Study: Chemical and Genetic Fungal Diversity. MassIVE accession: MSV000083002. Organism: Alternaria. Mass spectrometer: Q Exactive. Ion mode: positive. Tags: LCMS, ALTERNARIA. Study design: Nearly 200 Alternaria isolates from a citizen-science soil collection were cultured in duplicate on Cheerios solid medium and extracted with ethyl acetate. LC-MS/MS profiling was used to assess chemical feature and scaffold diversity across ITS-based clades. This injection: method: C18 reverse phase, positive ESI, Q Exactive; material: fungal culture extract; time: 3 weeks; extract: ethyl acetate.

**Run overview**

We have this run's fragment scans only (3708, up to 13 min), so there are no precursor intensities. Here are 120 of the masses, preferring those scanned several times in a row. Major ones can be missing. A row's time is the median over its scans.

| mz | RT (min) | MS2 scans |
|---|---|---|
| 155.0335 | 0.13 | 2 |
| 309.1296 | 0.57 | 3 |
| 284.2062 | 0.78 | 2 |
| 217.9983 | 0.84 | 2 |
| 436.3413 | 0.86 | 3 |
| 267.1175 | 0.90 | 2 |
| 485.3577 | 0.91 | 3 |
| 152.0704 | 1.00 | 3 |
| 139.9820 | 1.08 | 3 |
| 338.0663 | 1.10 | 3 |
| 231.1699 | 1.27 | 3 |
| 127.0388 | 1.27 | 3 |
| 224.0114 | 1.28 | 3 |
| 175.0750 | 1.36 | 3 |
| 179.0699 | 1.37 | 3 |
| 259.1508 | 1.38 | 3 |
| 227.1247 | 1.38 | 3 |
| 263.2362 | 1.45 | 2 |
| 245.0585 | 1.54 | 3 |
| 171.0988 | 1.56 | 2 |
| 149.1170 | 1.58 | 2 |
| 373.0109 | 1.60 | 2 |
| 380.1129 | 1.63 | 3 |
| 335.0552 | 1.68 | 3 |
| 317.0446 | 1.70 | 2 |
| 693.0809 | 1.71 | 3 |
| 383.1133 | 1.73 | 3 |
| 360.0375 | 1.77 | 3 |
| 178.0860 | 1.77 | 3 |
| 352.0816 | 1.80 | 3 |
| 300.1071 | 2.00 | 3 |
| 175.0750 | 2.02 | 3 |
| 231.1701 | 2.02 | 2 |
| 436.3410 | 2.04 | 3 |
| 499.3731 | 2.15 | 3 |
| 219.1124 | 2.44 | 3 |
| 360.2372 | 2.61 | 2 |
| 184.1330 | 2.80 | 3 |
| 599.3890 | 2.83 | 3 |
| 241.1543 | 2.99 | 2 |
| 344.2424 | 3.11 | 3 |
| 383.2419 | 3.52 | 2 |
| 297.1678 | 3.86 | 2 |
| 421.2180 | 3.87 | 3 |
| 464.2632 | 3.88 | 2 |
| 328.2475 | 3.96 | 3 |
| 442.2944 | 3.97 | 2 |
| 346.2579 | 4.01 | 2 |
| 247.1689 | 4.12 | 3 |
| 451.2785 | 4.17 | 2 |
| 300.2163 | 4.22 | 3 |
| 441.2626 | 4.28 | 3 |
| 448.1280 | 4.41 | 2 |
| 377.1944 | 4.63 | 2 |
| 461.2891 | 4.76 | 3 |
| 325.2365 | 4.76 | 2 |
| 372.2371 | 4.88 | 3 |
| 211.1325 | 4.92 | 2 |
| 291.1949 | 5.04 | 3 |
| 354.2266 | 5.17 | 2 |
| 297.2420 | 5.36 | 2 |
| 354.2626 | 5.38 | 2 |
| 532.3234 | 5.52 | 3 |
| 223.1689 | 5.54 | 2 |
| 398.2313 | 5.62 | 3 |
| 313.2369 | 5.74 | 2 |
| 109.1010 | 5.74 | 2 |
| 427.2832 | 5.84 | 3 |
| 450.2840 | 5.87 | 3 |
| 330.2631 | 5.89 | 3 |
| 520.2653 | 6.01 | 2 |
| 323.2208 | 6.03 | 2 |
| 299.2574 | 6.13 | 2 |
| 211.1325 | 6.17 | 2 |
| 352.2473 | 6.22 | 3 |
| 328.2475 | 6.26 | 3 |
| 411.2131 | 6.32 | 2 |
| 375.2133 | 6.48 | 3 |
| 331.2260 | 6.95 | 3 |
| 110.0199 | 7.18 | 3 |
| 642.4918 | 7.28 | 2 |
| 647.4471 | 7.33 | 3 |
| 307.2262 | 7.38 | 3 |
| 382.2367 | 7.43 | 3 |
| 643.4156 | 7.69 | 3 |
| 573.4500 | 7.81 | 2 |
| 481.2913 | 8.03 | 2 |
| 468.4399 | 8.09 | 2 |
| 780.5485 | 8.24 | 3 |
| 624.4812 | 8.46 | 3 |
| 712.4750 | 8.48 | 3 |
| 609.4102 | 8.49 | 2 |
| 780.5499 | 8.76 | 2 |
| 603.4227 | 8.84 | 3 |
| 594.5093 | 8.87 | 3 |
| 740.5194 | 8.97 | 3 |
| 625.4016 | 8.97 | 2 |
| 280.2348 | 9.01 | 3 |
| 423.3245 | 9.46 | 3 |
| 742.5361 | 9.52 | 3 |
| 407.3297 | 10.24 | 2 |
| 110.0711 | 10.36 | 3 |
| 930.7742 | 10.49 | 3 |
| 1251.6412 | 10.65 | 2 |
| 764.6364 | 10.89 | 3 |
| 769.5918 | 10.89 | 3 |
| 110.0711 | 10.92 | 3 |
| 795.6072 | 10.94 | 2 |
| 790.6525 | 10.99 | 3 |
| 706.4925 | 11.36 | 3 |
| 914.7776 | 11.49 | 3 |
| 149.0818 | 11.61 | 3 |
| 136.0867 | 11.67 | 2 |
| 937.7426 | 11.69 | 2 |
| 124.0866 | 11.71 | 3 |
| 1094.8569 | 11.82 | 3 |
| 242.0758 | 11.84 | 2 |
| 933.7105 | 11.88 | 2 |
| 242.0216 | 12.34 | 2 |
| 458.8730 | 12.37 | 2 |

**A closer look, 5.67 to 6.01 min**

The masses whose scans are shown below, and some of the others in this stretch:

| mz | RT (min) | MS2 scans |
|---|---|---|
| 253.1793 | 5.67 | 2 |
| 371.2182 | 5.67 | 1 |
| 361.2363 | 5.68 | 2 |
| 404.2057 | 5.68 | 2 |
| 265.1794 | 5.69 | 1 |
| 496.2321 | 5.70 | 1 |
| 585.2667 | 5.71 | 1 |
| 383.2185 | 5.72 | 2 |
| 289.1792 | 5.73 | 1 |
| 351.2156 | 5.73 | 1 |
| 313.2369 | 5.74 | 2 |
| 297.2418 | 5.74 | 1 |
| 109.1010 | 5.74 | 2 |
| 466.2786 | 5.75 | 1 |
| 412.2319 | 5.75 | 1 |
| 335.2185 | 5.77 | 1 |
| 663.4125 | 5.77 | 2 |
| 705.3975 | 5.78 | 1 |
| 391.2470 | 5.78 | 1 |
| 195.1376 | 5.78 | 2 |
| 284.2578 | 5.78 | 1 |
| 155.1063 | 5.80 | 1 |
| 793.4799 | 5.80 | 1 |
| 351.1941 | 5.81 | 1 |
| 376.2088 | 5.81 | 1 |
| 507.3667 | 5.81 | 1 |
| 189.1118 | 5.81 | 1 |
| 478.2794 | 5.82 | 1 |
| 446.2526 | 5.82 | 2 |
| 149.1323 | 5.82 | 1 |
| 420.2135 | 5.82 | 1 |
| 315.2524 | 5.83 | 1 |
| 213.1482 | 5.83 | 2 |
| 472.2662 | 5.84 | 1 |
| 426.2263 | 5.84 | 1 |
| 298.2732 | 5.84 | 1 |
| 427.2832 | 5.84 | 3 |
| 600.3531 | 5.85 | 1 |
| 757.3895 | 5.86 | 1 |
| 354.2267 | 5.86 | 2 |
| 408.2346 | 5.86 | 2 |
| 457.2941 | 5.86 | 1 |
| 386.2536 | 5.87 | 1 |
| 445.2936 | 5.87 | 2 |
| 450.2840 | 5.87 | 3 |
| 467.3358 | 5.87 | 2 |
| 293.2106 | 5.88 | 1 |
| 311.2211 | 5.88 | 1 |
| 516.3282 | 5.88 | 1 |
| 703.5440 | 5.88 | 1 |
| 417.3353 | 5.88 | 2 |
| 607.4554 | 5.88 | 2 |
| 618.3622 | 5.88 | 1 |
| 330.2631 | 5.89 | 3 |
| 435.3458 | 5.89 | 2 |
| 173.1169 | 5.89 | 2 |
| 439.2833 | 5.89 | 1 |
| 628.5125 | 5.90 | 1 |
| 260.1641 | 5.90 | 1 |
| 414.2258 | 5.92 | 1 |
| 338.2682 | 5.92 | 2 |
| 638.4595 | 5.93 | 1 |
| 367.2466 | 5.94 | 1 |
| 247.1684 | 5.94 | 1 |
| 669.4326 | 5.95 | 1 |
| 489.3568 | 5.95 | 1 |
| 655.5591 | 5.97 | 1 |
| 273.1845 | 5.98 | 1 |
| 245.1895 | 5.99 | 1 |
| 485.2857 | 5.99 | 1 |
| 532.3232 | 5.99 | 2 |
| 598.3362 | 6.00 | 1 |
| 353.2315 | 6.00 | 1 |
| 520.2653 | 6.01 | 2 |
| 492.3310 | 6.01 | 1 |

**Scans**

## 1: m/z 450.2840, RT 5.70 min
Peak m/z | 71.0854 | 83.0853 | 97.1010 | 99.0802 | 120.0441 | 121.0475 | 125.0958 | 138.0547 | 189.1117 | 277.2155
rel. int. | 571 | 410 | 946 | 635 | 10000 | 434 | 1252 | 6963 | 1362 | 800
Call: Ion C25H40NO6+, likely [M+H]+ of C25H39NO6; structure open.
Fragment ions: 71.0854 C5H11+; 83.0853 C6H11+; 97.1010 C7H13+; 99.0802 C6H11O+; 120.0441 C7H6NO+; 125.0958 C8H13O+; 138.0547 C7H8NO2+; 189.1117 C9H17O4+; 277.2155 C18H29O2+ (C7H11NO4 lost)

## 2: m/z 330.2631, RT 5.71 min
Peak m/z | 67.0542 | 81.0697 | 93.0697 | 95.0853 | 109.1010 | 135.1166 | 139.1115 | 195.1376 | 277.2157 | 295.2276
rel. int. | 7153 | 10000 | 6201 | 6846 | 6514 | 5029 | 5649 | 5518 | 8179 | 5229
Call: Ion C18H36NO4+, likely [M+NH4]+ of C18H32O4; structure open.
Fragment ions: 67.0542 C5H7+; 81.0697 C6H9+; 93.0697 C7H9+; 95.0853 C7H11+; 109.1010 C8H13+; 135.1166 C10H15+; 139.1115 C9H15O+ (C9H21NO3 lost); 277.2157 C18H29O2+ (2 H2O + NH3 lost)

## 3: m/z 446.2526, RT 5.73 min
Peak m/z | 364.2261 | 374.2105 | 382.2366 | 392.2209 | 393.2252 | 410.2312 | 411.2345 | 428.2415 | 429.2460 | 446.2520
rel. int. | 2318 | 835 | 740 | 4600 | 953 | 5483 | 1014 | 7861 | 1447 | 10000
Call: Ion formula C25H36NO6+; adduct and structure open.
Fragment ions: 364.2261 C24H30NO2+; 374.2105 C25H28NO2+; 382.2366 C24H32NO3+ (CH2O2 + H2O lost); 392.2209 C25H30NO3+ (3 H2O lost); 410.2312 C25H32NO4+ (2 H2O lost); 428.2415 C25H34NO5+ (H2O lost); 446.2520 precursor

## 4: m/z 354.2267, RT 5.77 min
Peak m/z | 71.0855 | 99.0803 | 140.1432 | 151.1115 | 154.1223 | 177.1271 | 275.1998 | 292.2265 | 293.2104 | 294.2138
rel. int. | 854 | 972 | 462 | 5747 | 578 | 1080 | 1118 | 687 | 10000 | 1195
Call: Best ion formula, uncertain: C19H32NO5+.
Fragment ions: 71.0855 C5H11+; 99.0803 C6H11O+; 140.1432 C9H18N+; 151.1115 C10H15O+; 154.1223 C9H16NO+; 177.1271 C12H17O+ (C7H15NO4 lost); 275.1998 C18H27O2+ (CH5NO3 lost); 292.2265 C18H30NO2+ (CH2O3 lost); 293.2104 C18H29O3+ (CH3NO2 lost)

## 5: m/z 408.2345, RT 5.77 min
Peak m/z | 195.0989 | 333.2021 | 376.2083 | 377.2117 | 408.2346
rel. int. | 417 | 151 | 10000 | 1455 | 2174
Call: Ion C20H35NNaO6+, likely [M+Na]+ of C20H35NO6; structure open.
Fragment ions: 195.0989 C9H16NaO3+; 376.2083 C19H31NNaO5+ (CH4O lost); 408.2346 precursor

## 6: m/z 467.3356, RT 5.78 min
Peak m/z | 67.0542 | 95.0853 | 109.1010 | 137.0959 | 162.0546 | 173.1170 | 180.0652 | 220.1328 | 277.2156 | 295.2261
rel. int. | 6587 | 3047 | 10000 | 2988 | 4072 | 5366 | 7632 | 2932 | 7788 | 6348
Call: Best ion formula, uncertain: C27H47O6+.
Fragment ions: 67.0542 C5H7+; 95.0853 C7H11+; 109.1010 C8H13+; 137.0959 C9H13O+; 173.1170 C9H17O3+; 277.2156 C18H29O2+ (C9H18O4 lost); 295.2261 C18H31O3+ (C9H16O3 lost)

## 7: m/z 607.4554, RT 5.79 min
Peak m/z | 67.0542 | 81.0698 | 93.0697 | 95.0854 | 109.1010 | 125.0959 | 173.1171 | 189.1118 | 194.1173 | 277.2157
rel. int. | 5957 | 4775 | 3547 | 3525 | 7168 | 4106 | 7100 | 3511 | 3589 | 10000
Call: Best ion formula, uncertain: C36H63O7+. This ion alone may not settle the call.
Fragment ions: 67.0542 C5H7+; 81.0698 C6H9+; 93.0697 C7H9+; 95.0854 C7H11+; 109.1010 C8H13+; 125.0959 C8H13O+; 173.1171 C9H17O3+; 189.1118 C9H17O4+; 277.2157 C18H29O2+

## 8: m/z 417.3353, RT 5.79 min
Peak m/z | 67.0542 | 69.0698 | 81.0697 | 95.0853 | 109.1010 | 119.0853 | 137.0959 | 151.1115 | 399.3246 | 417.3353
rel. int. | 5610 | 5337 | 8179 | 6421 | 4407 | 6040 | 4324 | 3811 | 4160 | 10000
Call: Ion formula C27H45O3+; adduct and structure open.
Fragment ions: 67.0542 C5H7+; 69.0698 C5H9+; 81.0697 C6H9+; 95.0853 C7H11+; 109.1010 C8H13+; 119.0853 C9H11+; 137.0959 C9H13O+; 151.1115 C10H15O+; 399.3246 C27H43O2+ (H2O lost); 417.3353 precursor

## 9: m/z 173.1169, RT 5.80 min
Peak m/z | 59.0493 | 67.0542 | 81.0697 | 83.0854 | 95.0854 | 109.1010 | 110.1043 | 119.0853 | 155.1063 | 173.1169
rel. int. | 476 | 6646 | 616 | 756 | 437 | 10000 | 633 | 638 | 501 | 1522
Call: Ion formula C9H17O3+; adduct and structure open.
Fragment ions: 59.0493 C3H7O+ (C6H10O2 lost); 67.0542 C5H7+ (C4H10O3 lost); 81.0697 C6H9+ (C3H8O3 lost); 83.0854 C6H11+ (C3H6O3 lost); 95.0854 C7H11+ (C2H6O3 lost); 109.1010 C8H13+ (CH2O2 + H2O lost); 119.0853 C9H11+ (3 H2O lost); 155.1063 C9H15O2+ (H2O lost); 173.1169 precursor

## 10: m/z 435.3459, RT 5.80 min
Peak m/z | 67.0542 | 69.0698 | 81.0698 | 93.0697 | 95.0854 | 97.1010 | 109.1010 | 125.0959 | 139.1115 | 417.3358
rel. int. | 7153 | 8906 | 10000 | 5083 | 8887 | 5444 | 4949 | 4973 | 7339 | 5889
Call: Ion formula C27H47O4+; adduct and structure open.
Fragment ions: 67.0542 C5H7+; 69.0698 C5H9+; 81.0698 C6H9+; 93.0697 C7H9+; 95.0854 C7H11+; 97.1010 C7H13+; 109.1010 C8H13+; 125.0959 C8H13O+; 139.1115 C9H15O+; 417.3358 C27H45O3+ (H2O lost)

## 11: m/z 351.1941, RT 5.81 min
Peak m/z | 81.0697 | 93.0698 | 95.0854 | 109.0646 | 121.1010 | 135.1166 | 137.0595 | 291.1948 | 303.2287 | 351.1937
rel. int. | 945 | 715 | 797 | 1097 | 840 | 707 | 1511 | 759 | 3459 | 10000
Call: Best ion formula, uncertain: C23H27O3+. This scan alone may not settle the call.
Fragment ions: 81.0697 C6H9+; 93.0698 C7H9+; 95.0854 C7H11+; 109.0646 C7H9O+; 135.1166 C10H15+; 137.0595 C8H9O2+; 351.1937 precursor

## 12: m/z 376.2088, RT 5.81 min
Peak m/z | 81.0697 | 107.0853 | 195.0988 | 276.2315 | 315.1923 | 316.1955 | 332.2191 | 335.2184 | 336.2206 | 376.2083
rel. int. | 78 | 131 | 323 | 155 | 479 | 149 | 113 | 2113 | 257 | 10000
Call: Best ion formula, uncertain: C19H31NNaO5+. This ion alone may not settle the call.

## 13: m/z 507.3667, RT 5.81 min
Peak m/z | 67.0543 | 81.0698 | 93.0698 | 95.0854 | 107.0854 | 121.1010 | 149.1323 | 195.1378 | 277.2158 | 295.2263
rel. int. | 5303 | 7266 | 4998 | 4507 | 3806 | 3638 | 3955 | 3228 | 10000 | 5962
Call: Ion formula C30H51O6+; adduct and structure open.
Fragment ions: 67.0543 C5H7+; 81.0698 C6H9+; 93.0698 C7H9+; 95.0854 C7H11+; 107.0854 C8H11+; 149.1323 C11H17+; 195.1378 C12H19O2+; 277.2158 C18H29O2+; 295.2263 C18H31O3+

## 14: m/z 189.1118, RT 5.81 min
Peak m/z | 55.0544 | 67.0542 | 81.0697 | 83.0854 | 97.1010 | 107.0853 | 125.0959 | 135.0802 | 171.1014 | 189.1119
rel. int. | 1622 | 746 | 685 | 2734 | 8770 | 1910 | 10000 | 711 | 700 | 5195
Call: Ion formula C9H17O4+; adduct and structure open. Likely class: Fatty Acyls.
Fragment ions: 55.0544 C4H7+ (C5H10O4 lost); 67.0542 C5H7+ (C4H10O4 lost); 81.0697 C6H9+ (C3H8O4 lost); 83.0854 C6H11+ (C3H6O4 lost); 97.1010 C7H13+ (C2H4O4 lost); 107.0853 C8H11+; 125.0959 C8H13O+ (CH2O2 + H2O lost); 135.0802 C9H11O+ (3 H2O lost); 171.1014 C9H15O3+ (H2O lost); 189.1119 precursor

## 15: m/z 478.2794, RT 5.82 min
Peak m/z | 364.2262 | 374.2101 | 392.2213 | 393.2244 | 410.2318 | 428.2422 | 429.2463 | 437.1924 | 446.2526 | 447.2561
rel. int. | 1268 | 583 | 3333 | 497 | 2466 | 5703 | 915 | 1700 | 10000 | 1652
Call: Best ion formula, uncertain: C26H40NO7+.
Fragment ions: 364.2262 C24H30NO2+; 374.2101 C25H28NO2+; 392.2213 C25H30NO3+; 410.2318 C25H32NO4+; 428.2422 C25H34NO5+; 446.2526 C25H36NO6+ (CH4O lost)

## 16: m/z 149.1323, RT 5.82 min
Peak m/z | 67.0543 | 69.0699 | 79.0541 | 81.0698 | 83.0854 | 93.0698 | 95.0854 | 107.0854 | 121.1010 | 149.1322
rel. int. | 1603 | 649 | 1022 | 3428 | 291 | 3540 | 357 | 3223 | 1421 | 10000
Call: Ion formula C11H17+; adduct and structure open.
Fragment ions: 67.0543 C5H7+ (C6H10 lost); 69.0699 C5H9+ (C6H8 lost); 79.0541 C6H7+ (C5H10 lost); 81.0698 C6H9+ (C5H8 lost); 83.0854 C6H11+ (C5H6 lost); 93.0698 C7H9+ (C4H8 lost); 95.0854 C7H11+ (C4H6 lost); 107.0854 C8H11+ (C3H6 lost); 149.1322 precursor

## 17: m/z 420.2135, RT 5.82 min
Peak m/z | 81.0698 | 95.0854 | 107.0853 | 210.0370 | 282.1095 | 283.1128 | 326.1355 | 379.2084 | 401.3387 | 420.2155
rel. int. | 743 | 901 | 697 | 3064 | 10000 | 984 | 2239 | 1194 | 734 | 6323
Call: Ion C24H31NNaO4+, likely [M+Na]+ of C24H31NO4; structure open. This ion alone may not settle the call.
Fragment ions: 81.0698 C6H9+; 95.0854 C7H11+; 107.0853 C8H11+; 282.1095 C15H17NNaO3+ (C9H14O lost); 326.1355 C17H21NNaO4+ (C7H10 lost); 420.2155 precursor

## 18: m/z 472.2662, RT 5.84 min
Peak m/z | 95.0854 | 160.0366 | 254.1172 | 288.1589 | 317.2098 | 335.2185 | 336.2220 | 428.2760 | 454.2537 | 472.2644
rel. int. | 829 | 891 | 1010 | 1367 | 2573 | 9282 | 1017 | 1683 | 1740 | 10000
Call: Elutes with scan 1, and together they fit one molecule, C25H39NO6, as [M+H]+ there and [M+Na]+ here. That would make the ion C25H39NNaO6+.
Fragment ions: 95.0854 C7H11+; 160.0366 C7H7NNaO2+; 254.1172 C16H16NO2+; 288.1589 C17H22NO3+ (C8H17NaO3 lost); 317.2098 C20H29O3+ (C5H10NNaO3 lost); 335.2185 C18H32NaO4+ (C7H7NO2 lost); 428.2760 C24H39NNaO4+ (CO2 lost); 472.2644 precursor

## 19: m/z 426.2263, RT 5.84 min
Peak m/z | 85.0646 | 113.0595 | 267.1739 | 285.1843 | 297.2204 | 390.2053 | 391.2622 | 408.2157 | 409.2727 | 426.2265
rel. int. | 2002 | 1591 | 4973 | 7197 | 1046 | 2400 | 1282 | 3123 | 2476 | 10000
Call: Best ion formula, uncertain: C25H32NO5+.
Fragment ions: 85.0646 C5H9O+; 113.0595 C6H9O2+; 267.1739 C19H23O+ (C6H9NO4 lost); 285.1843 C19H25O2+ (C6H7NO3 lost); 297.2204 C21H29O+ (C4H3NO4 lost); 390.2053 C25H28NO3+ (2 H2O lost); 408.2157 C25H30NO4+ (H2O lost); 426.2265 precursor

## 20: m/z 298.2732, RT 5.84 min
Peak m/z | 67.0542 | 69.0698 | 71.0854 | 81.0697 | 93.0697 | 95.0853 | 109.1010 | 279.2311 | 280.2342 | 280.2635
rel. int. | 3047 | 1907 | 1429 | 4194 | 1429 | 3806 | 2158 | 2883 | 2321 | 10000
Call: Ion formula C18H36NO2+; adduct and structure open.
Fragment ions: 67.0542 C5H7+; 69.0698 C5H9+; 71.0854 C5H11+; 81.0697 C6H9+; 93.0697 C7H9+; 95.0853 C7H11+; 109.1010 C8H13+ (C10H23NO2 lost); 280.2635 C18H34NO+ (H2O lost)

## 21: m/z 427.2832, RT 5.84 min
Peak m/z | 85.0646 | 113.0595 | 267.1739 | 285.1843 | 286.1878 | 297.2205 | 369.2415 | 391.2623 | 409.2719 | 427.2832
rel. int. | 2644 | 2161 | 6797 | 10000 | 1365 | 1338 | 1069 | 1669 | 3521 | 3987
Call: Ion formula C27H39O4+; adduct and structure open. Likely class: Steroids and steroid derivatives.
Fragment ions: 85.0646 C5H9O+; 113.0595 C6H9O2+; 267.1739 C19H23O+ (C8H16O3 lost); 285.1843 C19H25O2+ (C8H14O2 lost); 297.2205 C21H29O+ (C6H10O3 lost); 369.2415 C24H33O3+ (C3H6O lost); 391.2623 C27H35O2+ (2 H2O lost); 409.2719 C27H37O3+ (H2O lost); 427.2832 precursor

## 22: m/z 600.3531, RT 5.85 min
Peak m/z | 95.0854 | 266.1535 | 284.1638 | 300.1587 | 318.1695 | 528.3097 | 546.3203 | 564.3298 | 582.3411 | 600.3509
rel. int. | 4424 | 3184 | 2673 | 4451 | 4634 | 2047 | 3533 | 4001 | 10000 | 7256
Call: Tentative formulas, best first: C34H50NO8+, score 0.81. Assuming C34H50NO8+: assigned product ions: 582.3411 C34H48NO7+, 564.3298 C34H46NO6+, 546.3203 C34H44NO5+, 528.3097 C34H42NO4+, 318.1695 C18H24NO4+, 300.1587 C18H22NO3+, 284.1638 C18H22NO2+, 266.1535 C18H20NO+, 95.0854 C7H11+. Mass differences fit 3 H2O to 546.3203.

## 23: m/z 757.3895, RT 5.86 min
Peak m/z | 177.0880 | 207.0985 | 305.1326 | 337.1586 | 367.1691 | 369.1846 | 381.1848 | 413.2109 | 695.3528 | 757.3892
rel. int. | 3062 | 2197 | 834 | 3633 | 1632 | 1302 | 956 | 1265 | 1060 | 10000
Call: No annotation.

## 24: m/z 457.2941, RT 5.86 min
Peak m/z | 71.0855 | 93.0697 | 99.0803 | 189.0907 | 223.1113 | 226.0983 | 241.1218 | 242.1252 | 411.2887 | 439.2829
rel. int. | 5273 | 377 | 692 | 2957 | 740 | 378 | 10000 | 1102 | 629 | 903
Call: Ion formula C28H41O5+; adduct and structure open.
Fragment ions: 71.0855 C5H11+; 99.0803 C6H11O+; 189.0907 C12H13O2+; 223.1113 C16H15O+; 241.1218 C16H17O2+; 411.2887 C27H39O3+ (CH2O2 lost); 439.2829 C28H39O4+ (H2O lost)

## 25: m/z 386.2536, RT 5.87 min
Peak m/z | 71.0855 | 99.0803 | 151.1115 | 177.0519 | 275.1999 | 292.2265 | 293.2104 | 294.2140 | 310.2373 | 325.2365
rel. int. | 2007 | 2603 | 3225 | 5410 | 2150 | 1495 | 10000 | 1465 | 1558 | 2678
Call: Comes out with scan 5, and the two masses fit one molecule, C20H35NO6, as [M+Na]+ there and [M+H]+ here. So this ion is probably C20H36NO6+.
Fragment ions: 71.0855 C5H11+; 99.0803 C6H11O+; 151.1115 C10H15O+; 275.1999 C18H27O2+; 292.2265 C18H30NO2+ (C2H6O4 lost); 293.2104 C18H29O3+ (C2H7NO3 lost); 310.2373 C18H32NO3+ (C2H4O3 lost); 325.2365 C19H33O4+ (CH3NO2 lost)

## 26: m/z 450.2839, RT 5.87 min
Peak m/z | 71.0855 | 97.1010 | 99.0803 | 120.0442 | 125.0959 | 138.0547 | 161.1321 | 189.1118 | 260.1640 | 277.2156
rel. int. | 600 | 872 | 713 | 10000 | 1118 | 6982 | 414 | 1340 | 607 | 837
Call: Ion C25H40NO6+, likely [M+H]+ of C25H39NO6; structure open.
Fragment ions: 71.0855 C5H11+; 97.1010 C7H13+; 99.0803 C6H11O+; 120.0442 C7H6NO+; 125.0959 C8H13O+; 138.0547 C7H8NO2+; 161.1321 C12H17+; 189.1118 C9H17O4+; 260.1640 C16H22NO2+ (C9H18O4 lost); 277.2156 C18H29O2+ (C7H11NO4 lost)

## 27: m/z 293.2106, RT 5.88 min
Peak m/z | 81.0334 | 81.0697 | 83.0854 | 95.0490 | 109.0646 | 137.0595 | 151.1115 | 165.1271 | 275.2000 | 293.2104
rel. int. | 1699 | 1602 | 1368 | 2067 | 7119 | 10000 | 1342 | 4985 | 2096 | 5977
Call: Ion formula C18H29O3+; adduct and structure open.
Fragment ions: 81.0334 C5H5O+; 81.0697 C6H9+; 83.0854 C6H11+; 95.0490 C6H7O+ (C12H22O2 lost); 109.0646 C7H9O+ (C11H20O2 lost); 137.0595 C8H9O2+ (C10H20O lost); 151.1115 C10H15O+ (C8H14O2 lost); 165.1271 C11H17O+ (C7H12O2 lost); 275.2000 C18H27O2+ (H2O lost); 293.2104 precursor

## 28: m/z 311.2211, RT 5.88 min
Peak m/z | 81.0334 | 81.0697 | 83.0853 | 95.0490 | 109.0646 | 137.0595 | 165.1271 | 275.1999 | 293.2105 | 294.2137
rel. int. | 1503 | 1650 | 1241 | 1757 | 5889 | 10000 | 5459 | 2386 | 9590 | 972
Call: Ion formula C18H31O4+; adduct and structure open.
Fragment ions: 81.0334 C5H5O+; 81.0697 C6H9+; 83.0853 C6H11+; 95.0490 C6H7O+; 109.0646 C7H9O+; 137.0595 C8H9O2+ (C10H22O2 lost); 165.1271 C11H17O+ (C7H14O3 lost); 275.1999 C18H27O2+ (2 H2O lost); 293.2105 C18H29O3+ (H2O lost)

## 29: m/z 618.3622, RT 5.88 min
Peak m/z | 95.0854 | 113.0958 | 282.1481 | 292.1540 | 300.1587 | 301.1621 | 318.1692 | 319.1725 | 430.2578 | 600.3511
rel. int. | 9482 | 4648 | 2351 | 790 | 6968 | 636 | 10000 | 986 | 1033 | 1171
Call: Best ion formula, uncertain: C34H52NO9+.
Fragment ions: 95.0854 C7H11+; 113.0958 C7H13O+; 282.1481 C18H20NO2+; 292.1540 C16H22NO4+; 300.1587 C18H22NO3+; 318.1692 C18H24NO4+; 430.2578 C25H36NO5+ (C9H16O4 lost); 600.3511 C34H50NO8+ (H2O lost)

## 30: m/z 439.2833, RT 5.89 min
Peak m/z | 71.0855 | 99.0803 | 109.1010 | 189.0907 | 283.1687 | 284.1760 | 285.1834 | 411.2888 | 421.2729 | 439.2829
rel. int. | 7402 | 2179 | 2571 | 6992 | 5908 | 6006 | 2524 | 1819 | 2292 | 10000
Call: Ion formula C28H39O4+; adduct and structure open.
Fragment ions: 71.0855 C5H11+; 99.0803 C6H11O+; 109.1010 C8H13+; 189.0907 C12H13O2+; 283.1687 C19H23O2+ (C9H16O2 lost); 284.1760 C19H24O2+•; 285.1834 C19H25O2+ (C9H14O2 lost); 411.2888 C27H39O3+ (CO lost); 421.2729 C28H37O3+ (H2O lost); 439.2829 precursor

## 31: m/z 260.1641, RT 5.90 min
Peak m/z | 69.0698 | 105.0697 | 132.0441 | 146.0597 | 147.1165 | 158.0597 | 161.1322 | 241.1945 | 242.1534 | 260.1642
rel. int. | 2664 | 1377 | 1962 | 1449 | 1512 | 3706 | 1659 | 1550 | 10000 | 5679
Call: Ion formula C16H22NO2+; adduct and structure open.
Fragment ions: 69.0698 C5H9+ (C11H13NO2 lost); 105.0697 C8H9+ (C8H13NO2 lost); 132.0441 C8H6NO+ (C8H16O lost); 146.0597 C9H8NO+ (C7H14O lost); 147.1165 C11H15+ (C5H7NO2 lost); 158.0597 C10H8NO+ (C6H14O lost); 161.1322 C12H17+ (C4H5NO2 lost); 242.1534 C16H20NO+ (H2O lost); 260.1642 precursor

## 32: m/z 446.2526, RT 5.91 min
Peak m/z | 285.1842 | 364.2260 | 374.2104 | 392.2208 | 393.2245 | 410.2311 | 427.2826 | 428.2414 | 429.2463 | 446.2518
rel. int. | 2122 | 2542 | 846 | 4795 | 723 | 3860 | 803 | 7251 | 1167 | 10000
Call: Ion formula C25H36NO6+; adduct and structure open.
Fragment ions: 285.1842 C19H25O2+ (C6H11NO4 lost); 364.2260 C24H30NO2+; 374.2104 C25H28NO2+; 392.2208 C25H30NO3+ (3 H2O lost); 410.2311 C25H32NO4+ (2 H2O lost); 428.2414 C25H34NO5+ (H2O lost); 446.2518 precursor

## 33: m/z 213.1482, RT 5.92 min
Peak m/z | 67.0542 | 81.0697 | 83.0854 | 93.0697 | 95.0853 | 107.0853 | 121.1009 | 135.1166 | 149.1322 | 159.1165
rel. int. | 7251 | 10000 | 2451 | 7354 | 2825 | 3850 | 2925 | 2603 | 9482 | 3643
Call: Ion formula C12H21O3+; adduct and structure open.
Fragment ions: 67.0542 C5H7+ (C7H14O3 lost); 81.0697 C6H9+ (C6H12O3 lost); 83.0854 C6H11+ (C6H10O3 lost); 93.0697 C7H9+ (C5H12O3 lost); 95.0853 C7H11+ (C5H10O3 lost); 107.0853 C8H11+ (C4H10O3 lost); 135.1166 C10H15+ (C2H6O3 lost); 149.1322 C11H17+ (CH2O2 + H2O lost); 159.1165 C12H15+ (3 H2O lost)

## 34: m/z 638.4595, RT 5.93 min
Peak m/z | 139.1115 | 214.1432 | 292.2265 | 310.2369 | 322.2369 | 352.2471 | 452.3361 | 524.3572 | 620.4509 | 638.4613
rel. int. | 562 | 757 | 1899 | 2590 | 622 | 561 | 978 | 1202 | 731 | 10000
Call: Tentative formulas, best first: C36H64NO8+, score 0.71. Top candidate: [M+H]+ of C36H63NO8. Assuming C36H64NO8+: assigned ions: 620.4509 C36H62NO7+, 524.3572 C29H50NO7+, 452.3361 C26H46NO5+, 352.2471 C20H34NO4+, 322.2369 C19H32NO3+, 310.2369 C18H32NO3+, 292.2265 C18H30NO2+, 214.1432 C11H20NO3+, 139.1115 C9H15O+.

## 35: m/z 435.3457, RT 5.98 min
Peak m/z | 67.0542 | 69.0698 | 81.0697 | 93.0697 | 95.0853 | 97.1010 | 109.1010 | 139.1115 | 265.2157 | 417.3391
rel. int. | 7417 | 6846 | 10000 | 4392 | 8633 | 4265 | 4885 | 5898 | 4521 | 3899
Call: Ion formula C27H47O4+; adduct and structure open.
Fragment ions: 67.0542 C5H7+; 69.0698 C5H9+; 81.0697 C6H9+; 93.0697 C7H9+; 95.0853 C7H11+; 97.1010 C7H13+; 109.1010 C8H13+; 139.1115 C9H15O+; 265.2157 C17H29O2+ (C10H18O2 lost)

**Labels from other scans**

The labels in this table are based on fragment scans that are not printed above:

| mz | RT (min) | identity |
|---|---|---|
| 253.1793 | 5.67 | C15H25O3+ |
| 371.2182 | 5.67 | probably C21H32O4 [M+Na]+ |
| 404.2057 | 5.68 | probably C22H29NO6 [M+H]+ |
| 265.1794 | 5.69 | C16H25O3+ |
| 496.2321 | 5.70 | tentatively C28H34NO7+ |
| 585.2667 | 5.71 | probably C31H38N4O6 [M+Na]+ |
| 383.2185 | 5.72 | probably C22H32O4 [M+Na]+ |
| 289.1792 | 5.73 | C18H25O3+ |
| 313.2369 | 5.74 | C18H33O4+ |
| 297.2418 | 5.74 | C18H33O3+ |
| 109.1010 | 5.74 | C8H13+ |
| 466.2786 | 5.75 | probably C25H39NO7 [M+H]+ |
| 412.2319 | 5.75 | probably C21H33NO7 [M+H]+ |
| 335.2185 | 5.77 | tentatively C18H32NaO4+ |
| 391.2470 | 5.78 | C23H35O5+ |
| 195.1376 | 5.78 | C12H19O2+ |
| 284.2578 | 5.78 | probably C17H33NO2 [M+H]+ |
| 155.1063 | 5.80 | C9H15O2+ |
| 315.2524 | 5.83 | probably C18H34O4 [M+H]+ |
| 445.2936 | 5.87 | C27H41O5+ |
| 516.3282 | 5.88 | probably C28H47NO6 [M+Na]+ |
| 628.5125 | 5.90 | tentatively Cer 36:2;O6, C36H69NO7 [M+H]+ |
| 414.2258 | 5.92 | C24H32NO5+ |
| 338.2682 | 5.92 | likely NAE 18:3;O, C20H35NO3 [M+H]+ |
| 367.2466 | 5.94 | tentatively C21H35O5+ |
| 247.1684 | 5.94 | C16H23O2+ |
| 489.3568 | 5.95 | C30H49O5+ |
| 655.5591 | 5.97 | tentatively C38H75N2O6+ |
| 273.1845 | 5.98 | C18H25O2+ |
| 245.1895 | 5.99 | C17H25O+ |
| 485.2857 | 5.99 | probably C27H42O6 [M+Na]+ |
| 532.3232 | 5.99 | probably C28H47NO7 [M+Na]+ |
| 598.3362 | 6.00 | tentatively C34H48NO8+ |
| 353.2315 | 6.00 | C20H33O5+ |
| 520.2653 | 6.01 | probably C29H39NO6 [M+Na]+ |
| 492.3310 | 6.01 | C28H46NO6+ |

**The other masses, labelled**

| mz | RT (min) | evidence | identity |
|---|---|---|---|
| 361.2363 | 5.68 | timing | probably [M+H]+ of the molecule that gives 383.2185 (C22H32O4) |
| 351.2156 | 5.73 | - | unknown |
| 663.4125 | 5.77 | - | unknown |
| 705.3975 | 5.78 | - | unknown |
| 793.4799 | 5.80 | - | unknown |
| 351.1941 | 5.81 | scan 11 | tentatively C23H27O3+ |
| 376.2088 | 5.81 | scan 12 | tentatively C19H31NNaO5+ |
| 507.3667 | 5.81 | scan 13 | C30H51O6+ |
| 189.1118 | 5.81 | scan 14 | C9H17O4+ |
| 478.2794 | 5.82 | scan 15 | tentatively C26H40NO7+ |
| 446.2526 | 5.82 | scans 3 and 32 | C25H36NO6+ |
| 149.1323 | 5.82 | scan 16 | C11H17+ |
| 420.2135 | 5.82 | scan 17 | probably C24H31NO4 [M+Na]+ |
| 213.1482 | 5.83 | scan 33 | C12H21O3+ |
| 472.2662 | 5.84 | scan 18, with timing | probably [M+Na]+ of the molecule that gives 450.2840 (C25H39NO6) |
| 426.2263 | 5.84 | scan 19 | tentatively C25H32NO5+ |
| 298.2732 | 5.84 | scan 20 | C18H36NO2+ |
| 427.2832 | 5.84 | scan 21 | C27H39O4+ |
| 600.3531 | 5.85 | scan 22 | unknown |
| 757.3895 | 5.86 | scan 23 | unknown |
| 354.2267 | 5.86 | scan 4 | tentatively C19H32NO5+ |
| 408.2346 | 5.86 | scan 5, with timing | probably [M+Na]+ of the molecule that gives 386.2536 (C20H35NO6) |
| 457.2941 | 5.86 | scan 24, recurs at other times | C28H41O5+ (perhaps background, or a peak's tail) |
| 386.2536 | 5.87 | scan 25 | probably C20H35NO6 [M+H]+ |
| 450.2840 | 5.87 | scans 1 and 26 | probably C25H39NO6 [M+H]+ |
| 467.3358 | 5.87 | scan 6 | tentatively C27H47O6+ |
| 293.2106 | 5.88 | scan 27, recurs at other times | C18H29O3+ (perhaps background, or a peak's tail) |
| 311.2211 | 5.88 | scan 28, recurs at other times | C18H31O4+ (perhaps background, or a peak's tail) |
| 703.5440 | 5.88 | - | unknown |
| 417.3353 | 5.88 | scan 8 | C27H45O3+ |
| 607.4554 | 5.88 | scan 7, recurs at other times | tentatively C36H63O7+ (perhaps background, or a peak's tail) |
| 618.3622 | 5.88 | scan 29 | tentatively C34H52NO9+ |
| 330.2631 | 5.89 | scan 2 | probably C18H32O4 [M+NH4]+ |
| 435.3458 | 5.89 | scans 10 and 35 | C27H47O4+ |
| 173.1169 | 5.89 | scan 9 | C9H17O3+ |
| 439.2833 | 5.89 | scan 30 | C28H39O4+ |
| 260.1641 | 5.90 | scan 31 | C16H22NO2+ |
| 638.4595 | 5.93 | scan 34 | unknown |
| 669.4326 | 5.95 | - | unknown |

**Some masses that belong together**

- At 5.72 min, 2 masses probably come from one molecule, C22H32O4: 383.2185 [M+Na]+ and 361.2363 [M+H]+.
- At 5.87 min, 2 masses probably come from one molecule, C20H35NO6: 386.2536 [M+H]+ and 408.2346 [M+Na]+.
- At 5.87 min, 2 masses probably come from one molecule, C25H39NO6: 450.2840 [M+H]+ and 472.2662 [M+Na]+.